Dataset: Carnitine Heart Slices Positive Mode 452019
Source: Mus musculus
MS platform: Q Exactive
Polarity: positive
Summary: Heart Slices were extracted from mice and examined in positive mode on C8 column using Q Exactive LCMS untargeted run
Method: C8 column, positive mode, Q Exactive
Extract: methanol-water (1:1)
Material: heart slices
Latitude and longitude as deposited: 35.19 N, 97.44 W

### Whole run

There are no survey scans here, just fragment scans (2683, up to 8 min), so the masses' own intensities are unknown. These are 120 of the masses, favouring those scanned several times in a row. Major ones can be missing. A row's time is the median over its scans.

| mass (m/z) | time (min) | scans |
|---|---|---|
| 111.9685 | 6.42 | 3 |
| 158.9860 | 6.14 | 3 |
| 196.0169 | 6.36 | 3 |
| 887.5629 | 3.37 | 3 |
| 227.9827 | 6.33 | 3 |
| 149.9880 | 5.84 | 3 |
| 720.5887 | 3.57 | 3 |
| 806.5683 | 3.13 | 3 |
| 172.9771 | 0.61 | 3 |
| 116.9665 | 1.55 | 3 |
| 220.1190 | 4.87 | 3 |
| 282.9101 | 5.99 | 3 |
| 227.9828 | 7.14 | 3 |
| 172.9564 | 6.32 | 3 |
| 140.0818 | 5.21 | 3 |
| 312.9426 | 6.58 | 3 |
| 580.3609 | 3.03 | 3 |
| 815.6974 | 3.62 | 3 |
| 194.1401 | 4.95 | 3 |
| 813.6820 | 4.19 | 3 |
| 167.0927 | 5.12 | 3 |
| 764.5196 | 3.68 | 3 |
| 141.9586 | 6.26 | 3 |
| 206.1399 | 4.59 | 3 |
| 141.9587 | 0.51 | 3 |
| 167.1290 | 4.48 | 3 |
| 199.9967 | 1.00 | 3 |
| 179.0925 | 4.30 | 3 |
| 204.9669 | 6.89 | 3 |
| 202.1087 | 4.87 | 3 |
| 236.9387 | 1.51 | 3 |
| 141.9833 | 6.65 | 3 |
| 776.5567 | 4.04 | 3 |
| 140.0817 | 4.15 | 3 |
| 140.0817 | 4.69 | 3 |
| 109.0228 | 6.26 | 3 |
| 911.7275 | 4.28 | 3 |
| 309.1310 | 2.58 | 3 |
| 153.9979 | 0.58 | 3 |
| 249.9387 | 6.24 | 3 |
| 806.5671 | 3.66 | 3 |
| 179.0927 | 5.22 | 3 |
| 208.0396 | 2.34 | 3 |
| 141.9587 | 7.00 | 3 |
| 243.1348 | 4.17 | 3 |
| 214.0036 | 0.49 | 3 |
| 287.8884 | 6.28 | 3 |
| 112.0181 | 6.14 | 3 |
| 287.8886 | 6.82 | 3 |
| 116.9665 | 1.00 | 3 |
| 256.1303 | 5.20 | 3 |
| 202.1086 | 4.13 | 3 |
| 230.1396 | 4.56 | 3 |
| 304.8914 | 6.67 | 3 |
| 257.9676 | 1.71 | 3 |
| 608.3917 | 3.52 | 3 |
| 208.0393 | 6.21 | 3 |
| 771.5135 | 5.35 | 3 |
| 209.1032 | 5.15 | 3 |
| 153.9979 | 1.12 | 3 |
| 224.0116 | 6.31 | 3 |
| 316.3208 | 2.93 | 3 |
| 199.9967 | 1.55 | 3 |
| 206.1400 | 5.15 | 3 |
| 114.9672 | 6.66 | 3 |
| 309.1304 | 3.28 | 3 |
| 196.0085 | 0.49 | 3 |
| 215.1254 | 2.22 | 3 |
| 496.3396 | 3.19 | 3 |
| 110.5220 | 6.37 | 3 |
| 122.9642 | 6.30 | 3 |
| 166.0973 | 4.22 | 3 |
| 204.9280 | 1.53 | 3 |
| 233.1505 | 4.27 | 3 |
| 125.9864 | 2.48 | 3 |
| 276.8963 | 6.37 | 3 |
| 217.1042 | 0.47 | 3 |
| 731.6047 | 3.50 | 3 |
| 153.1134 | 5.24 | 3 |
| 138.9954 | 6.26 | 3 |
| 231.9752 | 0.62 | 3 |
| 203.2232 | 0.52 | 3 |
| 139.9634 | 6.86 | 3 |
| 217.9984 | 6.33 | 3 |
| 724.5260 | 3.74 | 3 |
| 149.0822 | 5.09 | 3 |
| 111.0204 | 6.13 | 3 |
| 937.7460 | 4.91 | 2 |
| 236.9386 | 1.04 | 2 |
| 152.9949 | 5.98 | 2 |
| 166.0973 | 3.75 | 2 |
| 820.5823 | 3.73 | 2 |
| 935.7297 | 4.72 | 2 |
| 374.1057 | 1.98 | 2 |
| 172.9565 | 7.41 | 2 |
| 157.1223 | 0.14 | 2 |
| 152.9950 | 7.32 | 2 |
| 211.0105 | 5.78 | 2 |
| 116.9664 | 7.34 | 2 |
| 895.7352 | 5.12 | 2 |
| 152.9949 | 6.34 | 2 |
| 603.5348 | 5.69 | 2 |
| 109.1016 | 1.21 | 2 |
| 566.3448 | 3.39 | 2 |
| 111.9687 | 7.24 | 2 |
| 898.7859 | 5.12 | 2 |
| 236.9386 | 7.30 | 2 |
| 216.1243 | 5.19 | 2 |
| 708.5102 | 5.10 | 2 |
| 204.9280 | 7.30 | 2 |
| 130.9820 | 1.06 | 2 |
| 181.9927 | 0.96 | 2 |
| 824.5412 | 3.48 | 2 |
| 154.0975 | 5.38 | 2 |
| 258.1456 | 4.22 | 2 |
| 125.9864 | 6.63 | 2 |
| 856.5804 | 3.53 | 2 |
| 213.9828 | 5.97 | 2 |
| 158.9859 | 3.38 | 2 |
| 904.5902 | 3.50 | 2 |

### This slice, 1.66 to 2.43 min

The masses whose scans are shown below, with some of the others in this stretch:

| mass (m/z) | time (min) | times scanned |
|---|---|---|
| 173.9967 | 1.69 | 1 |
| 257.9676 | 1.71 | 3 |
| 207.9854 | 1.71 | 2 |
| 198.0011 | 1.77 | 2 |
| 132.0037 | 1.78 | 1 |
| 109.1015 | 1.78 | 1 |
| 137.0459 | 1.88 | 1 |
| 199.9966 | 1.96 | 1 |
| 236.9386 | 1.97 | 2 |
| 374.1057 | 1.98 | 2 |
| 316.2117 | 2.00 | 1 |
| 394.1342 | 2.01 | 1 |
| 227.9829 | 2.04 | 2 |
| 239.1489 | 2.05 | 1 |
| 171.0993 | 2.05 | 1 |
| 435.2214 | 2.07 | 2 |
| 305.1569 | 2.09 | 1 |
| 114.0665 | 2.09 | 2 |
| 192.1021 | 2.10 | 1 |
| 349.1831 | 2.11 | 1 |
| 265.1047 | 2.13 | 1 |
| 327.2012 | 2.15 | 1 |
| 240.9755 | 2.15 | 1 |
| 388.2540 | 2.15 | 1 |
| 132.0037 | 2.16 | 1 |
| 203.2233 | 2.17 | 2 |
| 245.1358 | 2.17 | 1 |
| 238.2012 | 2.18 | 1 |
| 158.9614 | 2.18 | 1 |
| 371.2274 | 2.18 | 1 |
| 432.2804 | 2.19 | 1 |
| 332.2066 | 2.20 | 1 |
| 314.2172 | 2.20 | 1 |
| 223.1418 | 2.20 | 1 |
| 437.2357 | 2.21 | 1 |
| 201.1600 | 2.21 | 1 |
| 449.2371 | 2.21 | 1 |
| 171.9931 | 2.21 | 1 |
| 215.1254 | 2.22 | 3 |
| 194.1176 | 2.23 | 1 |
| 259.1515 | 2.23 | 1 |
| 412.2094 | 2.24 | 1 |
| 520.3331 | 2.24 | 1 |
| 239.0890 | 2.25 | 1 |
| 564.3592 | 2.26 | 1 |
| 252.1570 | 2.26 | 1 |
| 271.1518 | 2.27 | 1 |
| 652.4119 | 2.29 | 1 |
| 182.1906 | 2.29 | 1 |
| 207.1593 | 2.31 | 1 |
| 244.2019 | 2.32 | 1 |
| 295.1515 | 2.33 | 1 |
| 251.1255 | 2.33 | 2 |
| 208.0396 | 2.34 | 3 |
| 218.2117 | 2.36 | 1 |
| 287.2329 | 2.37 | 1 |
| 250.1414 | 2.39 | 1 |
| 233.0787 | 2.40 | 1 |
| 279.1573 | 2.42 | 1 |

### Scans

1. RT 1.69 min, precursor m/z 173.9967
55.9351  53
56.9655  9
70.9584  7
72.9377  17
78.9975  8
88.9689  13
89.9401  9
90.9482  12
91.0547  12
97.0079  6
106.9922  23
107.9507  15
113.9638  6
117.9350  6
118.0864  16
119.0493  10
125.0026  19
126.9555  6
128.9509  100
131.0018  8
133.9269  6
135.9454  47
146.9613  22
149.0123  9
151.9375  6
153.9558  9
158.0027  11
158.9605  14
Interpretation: Likely inorganic or metal-containing ion.

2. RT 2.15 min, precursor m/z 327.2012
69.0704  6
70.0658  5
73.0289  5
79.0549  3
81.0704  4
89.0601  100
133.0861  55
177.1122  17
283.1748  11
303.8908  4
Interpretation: heptaethylene glycol, OCCOCCOCCOCCOCCOCCOCCO; C14H30O8, [M+H]+. No standard was run. Class: Organooxygen compounds.
Peaks:
69.0704: C5H9+
73.0289: C3H5O2+
89.0601: C4H9O2+ (*CCOCCO)
133.0861: C6H13O3+ (*CCOCCOCCO)
177.1122: C8H17O4+ (*CCOCCOCCOCCO)
283.1748: C12H27O7+ (loss of C2H4O)
Ranked candidates for C14H30O8 [M+H]+:
heptaethylene glycol, OCCOCCOCCOCCOCCOCCOCCO, p=0.98
none of these, p=0.02

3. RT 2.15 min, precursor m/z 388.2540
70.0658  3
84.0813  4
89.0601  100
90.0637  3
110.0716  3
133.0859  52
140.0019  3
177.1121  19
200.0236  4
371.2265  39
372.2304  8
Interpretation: Likely Octaethylene glycol, OCCOCCOCCOCCOCCOCCOCCOCCO (C16H34O9, [M+NH4]+).
Peaks:
89.0601: C4H9O2+ (*CCOCCO)
133.0859: C6H13O3+ (*CCOCCOCCO)
177.1121: C8H17O4+ (*CCOCCOCCOCCO)
Ranked candidates for C16H34O9 [M+NH4]+:
Octaethylene glycol, OCCOCCOCCOCCOCCOCCOCCOCCO, p=0.90
none of these, p=0.10

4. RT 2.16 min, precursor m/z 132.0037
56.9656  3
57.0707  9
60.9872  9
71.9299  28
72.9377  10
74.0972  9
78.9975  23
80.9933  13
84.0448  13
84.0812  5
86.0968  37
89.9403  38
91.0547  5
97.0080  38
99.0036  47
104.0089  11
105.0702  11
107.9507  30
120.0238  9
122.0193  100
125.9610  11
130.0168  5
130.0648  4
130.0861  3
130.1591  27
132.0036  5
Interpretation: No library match. No confident formula. Neutral losses: CO to 104.0089.

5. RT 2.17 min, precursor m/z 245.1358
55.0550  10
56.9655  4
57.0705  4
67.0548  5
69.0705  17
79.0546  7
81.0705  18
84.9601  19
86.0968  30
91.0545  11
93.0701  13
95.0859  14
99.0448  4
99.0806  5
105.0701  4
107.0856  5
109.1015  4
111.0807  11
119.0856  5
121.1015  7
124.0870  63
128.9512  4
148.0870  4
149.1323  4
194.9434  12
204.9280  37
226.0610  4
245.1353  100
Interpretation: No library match. No confident formula. By mass alone: 148.0870 C8H10N3+, 124.0870 C6H10N3+, 121.1015 C9H13+, 119.0856 C9H11+, 109.1015 C8H13+, 107.0856 C8H11+, 105.0701 C8H9+, 95.0859 C7H11+, 93.0701 C7H9+, 91.0545 C7H7+, 86.0968 C5H12N+, 81.0705 C6H9+, 79.0546 C6H7+, 69.0705 C5H9+, 67.0548 C5H7+, 57.0705 C4H9+, 55.0550 C4H7+. Possible markers: 91.0545 (benzyl or tropylium), 86.0968 (leucine or isoleucine immonium).

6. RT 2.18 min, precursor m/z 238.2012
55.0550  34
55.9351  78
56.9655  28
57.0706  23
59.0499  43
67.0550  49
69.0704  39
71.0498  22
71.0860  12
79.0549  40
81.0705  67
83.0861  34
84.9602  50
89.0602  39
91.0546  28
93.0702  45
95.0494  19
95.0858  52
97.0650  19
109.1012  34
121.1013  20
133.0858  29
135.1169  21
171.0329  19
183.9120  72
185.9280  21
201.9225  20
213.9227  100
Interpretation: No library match. No confident formula.

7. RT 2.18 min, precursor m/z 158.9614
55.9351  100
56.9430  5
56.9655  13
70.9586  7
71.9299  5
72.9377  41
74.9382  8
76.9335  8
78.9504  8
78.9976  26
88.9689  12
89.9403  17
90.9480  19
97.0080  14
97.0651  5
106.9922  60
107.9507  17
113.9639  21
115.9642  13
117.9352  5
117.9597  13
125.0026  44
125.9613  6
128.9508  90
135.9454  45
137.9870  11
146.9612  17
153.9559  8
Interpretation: Likely salt cluster ion.

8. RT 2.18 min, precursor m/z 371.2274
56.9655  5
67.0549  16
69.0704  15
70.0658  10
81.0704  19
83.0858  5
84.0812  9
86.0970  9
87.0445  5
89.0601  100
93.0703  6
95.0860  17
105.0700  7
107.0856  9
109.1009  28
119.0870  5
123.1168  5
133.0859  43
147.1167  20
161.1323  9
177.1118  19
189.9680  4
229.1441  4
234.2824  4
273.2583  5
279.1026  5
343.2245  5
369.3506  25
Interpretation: Appears at about the same time as scan 3, and together they fit one molecule, C16H34O9, as [M+NH4]+ there and [M+H]+ here. So this ion is probably C16H35O9+.
Peaks:
67.0549: C5H7+
69.0704: C5H9+
81.0704: C6H9+
83.0858: C6H11+
87.0445: C4H7O2+
89.0601: C4H9O2+
93.0703: C7H9+
95.0860: C7H11+
105.0700: C8H9+
107.0856: C8H11+
109.1009: C8H13+
123.1168: C9H15+
133.0859: C6H13O3+
147.1167: C11H15+
161.1323: C12H17+
177.1118: C8H17O4+

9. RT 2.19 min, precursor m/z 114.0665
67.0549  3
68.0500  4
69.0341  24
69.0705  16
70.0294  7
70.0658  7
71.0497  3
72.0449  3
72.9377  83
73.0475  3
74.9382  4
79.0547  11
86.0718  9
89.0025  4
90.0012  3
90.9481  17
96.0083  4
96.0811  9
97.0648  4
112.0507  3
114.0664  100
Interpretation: Ion formula probably C4H8N3O+. This scan alone may not settle the call.

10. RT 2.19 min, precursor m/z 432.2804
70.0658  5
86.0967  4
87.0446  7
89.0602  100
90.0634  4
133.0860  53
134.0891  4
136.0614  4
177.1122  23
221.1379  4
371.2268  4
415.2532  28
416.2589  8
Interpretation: Likely Nonaethylene glycol, OCCOCCOCCOCCOCCOCCOCCOCCOCCO (C18H38O10, [M+NH4]+). Class: Organooxygen compounds.
Peaks:
87.0446: C4H7O2+
89.0602: C4H9O2+ (*CCOCCO)
133.0860: C6H13O3+ (*CCOCCOCCO)
177.1122: C8H17O4+ (*CCOCCOCCOCCO)
415.2532: C18H39O10+ (loss of NH3)
Ranked candidates for C18H38O10 [M+NH4]+:
Nonaethylene glycol, OCCOCCOCCOCCOCCOCCOCCOCCOCCO, p=0.76
none of these, p=0.24

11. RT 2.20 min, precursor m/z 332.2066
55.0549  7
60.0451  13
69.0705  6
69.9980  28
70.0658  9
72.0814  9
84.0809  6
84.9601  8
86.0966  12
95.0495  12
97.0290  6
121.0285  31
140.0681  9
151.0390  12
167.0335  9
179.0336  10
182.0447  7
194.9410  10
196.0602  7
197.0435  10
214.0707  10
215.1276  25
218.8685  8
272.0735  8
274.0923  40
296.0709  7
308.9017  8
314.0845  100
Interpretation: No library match. No confident formula. By mass alone: 97.0290 C5H5O2+, 95.0495 C6H7O+, 86.0966 C5H12N+, 84.0809 C5H10N+, 72.0814 C4H10N+, 70.0658 C4H8N+, 69.0705 C5H9+, 60.0451 C2H6NO+, 55.0549 C4H7+.

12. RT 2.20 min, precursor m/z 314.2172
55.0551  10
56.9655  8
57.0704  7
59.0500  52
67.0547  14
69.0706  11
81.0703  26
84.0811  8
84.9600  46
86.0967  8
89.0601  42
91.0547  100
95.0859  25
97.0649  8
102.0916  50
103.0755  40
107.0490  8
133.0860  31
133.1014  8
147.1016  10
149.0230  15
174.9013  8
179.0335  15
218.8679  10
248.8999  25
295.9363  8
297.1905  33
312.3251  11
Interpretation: Ion formula probably C13H32NO7+. This spectrum alone may not be enough to confirm it.
Peaks:
55.0551: C4H7+
57.0704: C4H9+
59.0500: C3H7O+
67.0547: C5H7+
69.0706: C5H9+
81.0703: C6H9+
89.0601: C4H9O2+
91.0547: C7H7+
95.0859: C7H11+
97.0649: C6H9O+
103.0755: C5H11O2+
107.0490: C7H7O+
133.0860: C6H13O3+
133.1014: C10H13+
147.1016: C7H15O3+
297.1905: C13H29O7+ (loss of NH3)

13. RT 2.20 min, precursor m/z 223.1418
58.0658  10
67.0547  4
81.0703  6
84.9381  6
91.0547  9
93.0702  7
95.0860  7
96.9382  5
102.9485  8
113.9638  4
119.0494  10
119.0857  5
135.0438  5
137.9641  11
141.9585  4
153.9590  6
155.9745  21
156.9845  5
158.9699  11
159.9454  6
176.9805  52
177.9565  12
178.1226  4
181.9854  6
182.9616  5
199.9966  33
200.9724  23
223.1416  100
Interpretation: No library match. No confident formula. By mass alone: 95.0860 C7H11+, 81.0703 C6H9+, 67.0547 C5H7+, 58.0658 C3H8N+.

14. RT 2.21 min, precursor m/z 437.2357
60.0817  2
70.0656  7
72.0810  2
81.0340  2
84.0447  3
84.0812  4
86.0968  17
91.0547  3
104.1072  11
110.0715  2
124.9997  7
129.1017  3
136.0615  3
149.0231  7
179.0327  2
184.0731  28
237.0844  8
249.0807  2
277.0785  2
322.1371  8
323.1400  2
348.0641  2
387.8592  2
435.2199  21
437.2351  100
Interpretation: Appears at about the same time as scan 10, and the two masses fit one molecule, C18H38O10, as [M+NH4]+ there and [M+Na]+ here. Going by this scan only: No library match. No confident formula. By mass alone: 110.0715 C5H8N3+, 104.1072 C5H14NO+, 91.0547 C7H7+, 86.0968 C5H12N+, 84.0812 C5H10N+, 84.0447 C4H6NO+, 81.0340 C5H5O+, 72.0810 C4H10N+, 70.0656 C4H8N+. Possible markers: 104.1072 (choline), 70.0656 (proline immonium).

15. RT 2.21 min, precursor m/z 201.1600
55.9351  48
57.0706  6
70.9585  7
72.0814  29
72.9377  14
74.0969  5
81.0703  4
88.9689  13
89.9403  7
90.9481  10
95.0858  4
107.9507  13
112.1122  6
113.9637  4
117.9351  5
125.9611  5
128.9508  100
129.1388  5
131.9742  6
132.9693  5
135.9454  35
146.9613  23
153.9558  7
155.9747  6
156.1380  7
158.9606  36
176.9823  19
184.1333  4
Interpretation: Ion formula probably C10H21N2O2+. Much of the strong signal is not assigned to this ion.

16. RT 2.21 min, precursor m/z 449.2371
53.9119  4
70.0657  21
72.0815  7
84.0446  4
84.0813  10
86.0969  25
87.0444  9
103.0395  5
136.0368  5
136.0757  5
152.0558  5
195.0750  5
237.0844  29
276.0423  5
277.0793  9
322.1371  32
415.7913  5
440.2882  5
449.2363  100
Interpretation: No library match. No confident formula. By mass alone: 103.0395 C4H7O3+, 87.0444 C4H7O2+, 86.0969 C5H12N+, 84.0813 C5H10N+, 84.0446 C4H6NO+, 72.0815 C4H10N+, 70.0657 C4H8N+. Possible markers: 86.0969 (leucine or isoleucine immonium), 84.0813 (lysine or pipecolate immonium), 70.0657 (proline immonium).

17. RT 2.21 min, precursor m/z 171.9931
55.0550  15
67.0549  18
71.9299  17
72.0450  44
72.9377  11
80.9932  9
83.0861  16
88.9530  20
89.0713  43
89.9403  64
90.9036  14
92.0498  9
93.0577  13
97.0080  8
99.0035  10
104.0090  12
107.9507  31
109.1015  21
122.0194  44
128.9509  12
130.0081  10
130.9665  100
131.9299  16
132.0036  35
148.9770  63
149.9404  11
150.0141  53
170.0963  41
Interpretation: Likely inorganic or metal-containing ion. This scan alone may not settle the call.

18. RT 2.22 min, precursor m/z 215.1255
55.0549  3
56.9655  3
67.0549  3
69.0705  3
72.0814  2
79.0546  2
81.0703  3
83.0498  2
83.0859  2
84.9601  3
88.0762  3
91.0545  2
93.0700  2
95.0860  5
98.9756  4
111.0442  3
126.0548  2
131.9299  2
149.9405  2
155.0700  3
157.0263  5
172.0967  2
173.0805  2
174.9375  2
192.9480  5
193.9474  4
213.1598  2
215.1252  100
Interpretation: Ion formula probably C9H20NaO4+. This spectrum alone may not be enough to confirm it.

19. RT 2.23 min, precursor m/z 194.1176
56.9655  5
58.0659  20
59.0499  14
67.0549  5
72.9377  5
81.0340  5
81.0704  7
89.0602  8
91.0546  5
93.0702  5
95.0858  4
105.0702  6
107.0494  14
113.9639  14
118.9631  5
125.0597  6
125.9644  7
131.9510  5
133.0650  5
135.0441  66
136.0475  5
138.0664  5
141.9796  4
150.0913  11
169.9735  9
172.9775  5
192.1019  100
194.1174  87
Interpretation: C11H16NO2+; most likely C11H15NO2 as [M+H]+. No structure assigned.
Peaks:
58.0659: C3H8N+
59.0499: C3H7O+
67.0549: C5H7+
81.0340: C5H5O+
81.0704: C6H9+
91.0546: C7H7+
93.0702: C7H9+
95.0858: C7H11+ (loss of C4H5NO2)
105.0702: C8H9+ (loss of C3H7NO2)
107.0494: C7H7O+ (loss of C4H9NO)
125.0597: C7H9O2+ (loss of C4H7N)
133.0650: C9H9O+ (loss of C2H7NO)
135.0441: C8H7O2+ (loss of C3H9N)
150.0913: C9H12NO+ (loss of C2H4O)
194.1174: C11H16NO2+ precursor

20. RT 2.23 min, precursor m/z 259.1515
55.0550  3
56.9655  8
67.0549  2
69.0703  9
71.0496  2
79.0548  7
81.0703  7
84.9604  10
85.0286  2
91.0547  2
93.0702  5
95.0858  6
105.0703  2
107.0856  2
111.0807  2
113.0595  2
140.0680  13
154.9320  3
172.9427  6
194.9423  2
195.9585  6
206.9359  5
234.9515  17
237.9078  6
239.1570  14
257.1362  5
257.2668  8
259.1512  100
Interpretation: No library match. No confident formula. By mass alone: 107.0856 C8H11+, 105.0703 C8H9+, 95.0858 C7H11+, 93.0702 C7H9+, 91.0547 C7H7+, 81.0703 C6H9+, 79.0548 C6H7+, 69.0703 C5H9+, 67.0549 C5H7+, 55.0550 C4H7+.

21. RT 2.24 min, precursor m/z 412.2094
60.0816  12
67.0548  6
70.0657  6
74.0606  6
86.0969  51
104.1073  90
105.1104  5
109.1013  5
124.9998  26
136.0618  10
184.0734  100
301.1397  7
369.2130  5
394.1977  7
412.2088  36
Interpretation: Tentatively the lipid LPC 9:1;O (C17H34NO8P, [M+H]+).
Peaks:
60.0816: C3H10N+
67.0548: C5H7+
70.0657: C4H8N+
74.0606: C3H8NO+
86.0969: C5H12N+
104.1073: C5H14NO+
109.1013: C8H13+
124.9998: C2H6O4P+
184.0734: C5H15NO4P+
412.2088: C17H35NO8P+ precursor

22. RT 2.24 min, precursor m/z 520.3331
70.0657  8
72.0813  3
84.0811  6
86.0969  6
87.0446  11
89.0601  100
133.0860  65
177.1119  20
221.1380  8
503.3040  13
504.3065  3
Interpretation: Ion formula C22H50NO12+; adduct and structure open. Class: Organooxygen compounds.
Peaks:
87.0446: C4H7O2+
89.0601: C4H9O2+
133.0860: C6H13O3+
177.1119: C8H17O4+
221.1380: C10H21O5+

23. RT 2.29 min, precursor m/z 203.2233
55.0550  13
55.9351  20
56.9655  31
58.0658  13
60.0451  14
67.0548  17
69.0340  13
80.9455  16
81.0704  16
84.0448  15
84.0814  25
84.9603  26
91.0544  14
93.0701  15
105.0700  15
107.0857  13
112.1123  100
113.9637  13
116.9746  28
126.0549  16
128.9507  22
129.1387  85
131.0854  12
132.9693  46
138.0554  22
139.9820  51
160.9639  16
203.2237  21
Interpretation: Ion formula probably C10H27N4+. Much of the strong signal is not assigned to this ion.

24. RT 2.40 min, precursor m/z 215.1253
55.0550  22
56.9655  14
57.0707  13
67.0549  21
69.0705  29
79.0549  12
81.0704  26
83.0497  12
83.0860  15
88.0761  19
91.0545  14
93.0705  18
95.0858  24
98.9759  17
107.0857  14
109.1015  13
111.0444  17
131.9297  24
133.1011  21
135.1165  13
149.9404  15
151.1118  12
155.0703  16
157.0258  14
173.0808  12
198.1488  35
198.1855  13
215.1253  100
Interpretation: Ion formula probably C9H20NaO4+. This spectrum alone may not be enough to confirm it.

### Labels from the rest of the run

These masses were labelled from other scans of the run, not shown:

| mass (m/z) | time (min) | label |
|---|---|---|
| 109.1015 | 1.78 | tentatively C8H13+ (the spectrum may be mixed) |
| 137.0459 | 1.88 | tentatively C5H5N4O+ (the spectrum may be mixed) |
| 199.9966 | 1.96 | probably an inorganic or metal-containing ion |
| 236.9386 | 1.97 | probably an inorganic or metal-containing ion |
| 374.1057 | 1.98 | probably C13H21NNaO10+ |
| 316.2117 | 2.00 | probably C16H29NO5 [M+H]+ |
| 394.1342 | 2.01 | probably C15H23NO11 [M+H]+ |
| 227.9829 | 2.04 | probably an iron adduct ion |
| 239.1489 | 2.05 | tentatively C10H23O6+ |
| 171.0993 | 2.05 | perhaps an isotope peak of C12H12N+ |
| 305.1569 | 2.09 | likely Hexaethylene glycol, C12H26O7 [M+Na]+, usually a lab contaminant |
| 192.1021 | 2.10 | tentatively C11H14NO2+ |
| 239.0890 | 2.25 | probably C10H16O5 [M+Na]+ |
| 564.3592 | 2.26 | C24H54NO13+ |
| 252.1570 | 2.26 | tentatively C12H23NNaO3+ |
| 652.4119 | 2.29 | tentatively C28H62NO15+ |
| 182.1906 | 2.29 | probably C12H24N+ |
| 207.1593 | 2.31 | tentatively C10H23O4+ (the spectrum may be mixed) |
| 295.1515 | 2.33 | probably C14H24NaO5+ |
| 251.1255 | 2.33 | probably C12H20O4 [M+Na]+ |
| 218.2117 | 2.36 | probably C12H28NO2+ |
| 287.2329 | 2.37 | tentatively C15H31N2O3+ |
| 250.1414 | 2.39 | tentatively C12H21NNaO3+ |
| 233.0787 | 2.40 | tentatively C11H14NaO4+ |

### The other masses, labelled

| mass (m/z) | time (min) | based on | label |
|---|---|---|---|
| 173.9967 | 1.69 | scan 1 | probably an inorganic or metal-containing ion |
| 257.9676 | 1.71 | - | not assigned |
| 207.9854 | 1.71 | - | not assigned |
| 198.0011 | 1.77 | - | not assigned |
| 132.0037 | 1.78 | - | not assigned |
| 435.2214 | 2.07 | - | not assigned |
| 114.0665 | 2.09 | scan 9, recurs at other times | tentatively C4H8N3O+ (perhaps background, or a peak's tail) |
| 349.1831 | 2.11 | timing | probably [M+Na]+ of the molecule that gives 327.2012 (heptaethylene glycol), usually a lab contaminant |
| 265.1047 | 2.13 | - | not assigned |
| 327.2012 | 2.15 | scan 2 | heptaethylene glycol, C14H30O8 [M+H]+, usually a lab contaminant |
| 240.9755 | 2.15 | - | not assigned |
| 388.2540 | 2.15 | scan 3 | likely Octaethylene glycol, C16H34O9 [M+NH4]+, usually a lab contaminant |
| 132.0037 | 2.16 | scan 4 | not assigned |
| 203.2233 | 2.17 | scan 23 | tentatively C10H27N4+ (the spectrum may be mixed) |
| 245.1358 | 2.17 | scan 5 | not assigned |
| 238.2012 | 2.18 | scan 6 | not assigned |
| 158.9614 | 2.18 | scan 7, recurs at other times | probably a salt cluster ion (perhaps background, or a peak's tail) |
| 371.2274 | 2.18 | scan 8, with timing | probably [M+H]+ of the molecule that gives 388.2540 (likely Octaethylene glycol), usually a lab contaminant |
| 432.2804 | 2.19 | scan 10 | likely Nonaethylene glycol, C18H38O10 [M+NH4]+, usually a lab contaminant |
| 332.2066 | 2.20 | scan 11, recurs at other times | not assigned (perhaps background, or a peak's tail) |
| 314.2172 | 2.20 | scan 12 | tentatively C13H32NO7+ |
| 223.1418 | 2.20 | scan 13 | not assigned |
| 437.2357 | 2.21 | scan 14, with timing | probably [M+Na]+ of the molecule that gives 432.2804 (likely Nonaethylene glycol), usually a lab contaminant |
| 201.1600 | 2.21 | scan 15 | tentatively C10H21N2O2+ (the spectrum may be mixed) |
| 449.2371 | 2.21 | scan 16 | not assigned |
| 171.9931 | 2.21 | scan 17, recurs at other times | probably an inorganic or metal-containing ion (perhaps background, or a peak's tail) |
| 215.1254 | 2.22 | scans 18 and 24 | tentatively C9H20NaO4+ |
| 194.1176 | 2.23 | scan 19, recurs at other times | probably C11H15NO2 [M+H]+ (perhaps background, or a peak's tail) |
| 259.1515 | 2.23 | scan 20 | not assigned |
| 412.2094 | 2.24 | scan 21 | tentatively LPC 9:1;O, C17H34NO8P [M+H]+ |
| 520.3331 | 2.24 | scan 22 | C22H50NO12+ |
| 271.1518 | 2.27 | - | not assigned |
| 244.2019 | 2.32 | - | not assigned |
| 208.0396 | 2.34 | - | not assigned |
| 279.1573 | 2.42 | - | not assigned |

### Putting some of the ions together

- At 2.15 min, 2 masses probably come from one molecule, heptaethylene glycol (C14H30O8), usually a lab contaminant: 327.2012 [M+H]+ and 349.1831 [M+Na]+.
- At 2.15 min, 2 masses probably come from one molecule, likely Octaethylene glycol (C16H34O9), usually a lab contaminant: 388.2540 [M+NH4]+ and 371.2274 [M+H]+.
- At 2.19 min, 2 masses probably come from one molecule, likely Nonaethylene glycol (C18H38O10), usually a lab contaminant: 432.2804 [M+NH4]+ and 437.2357 [M+Na]+.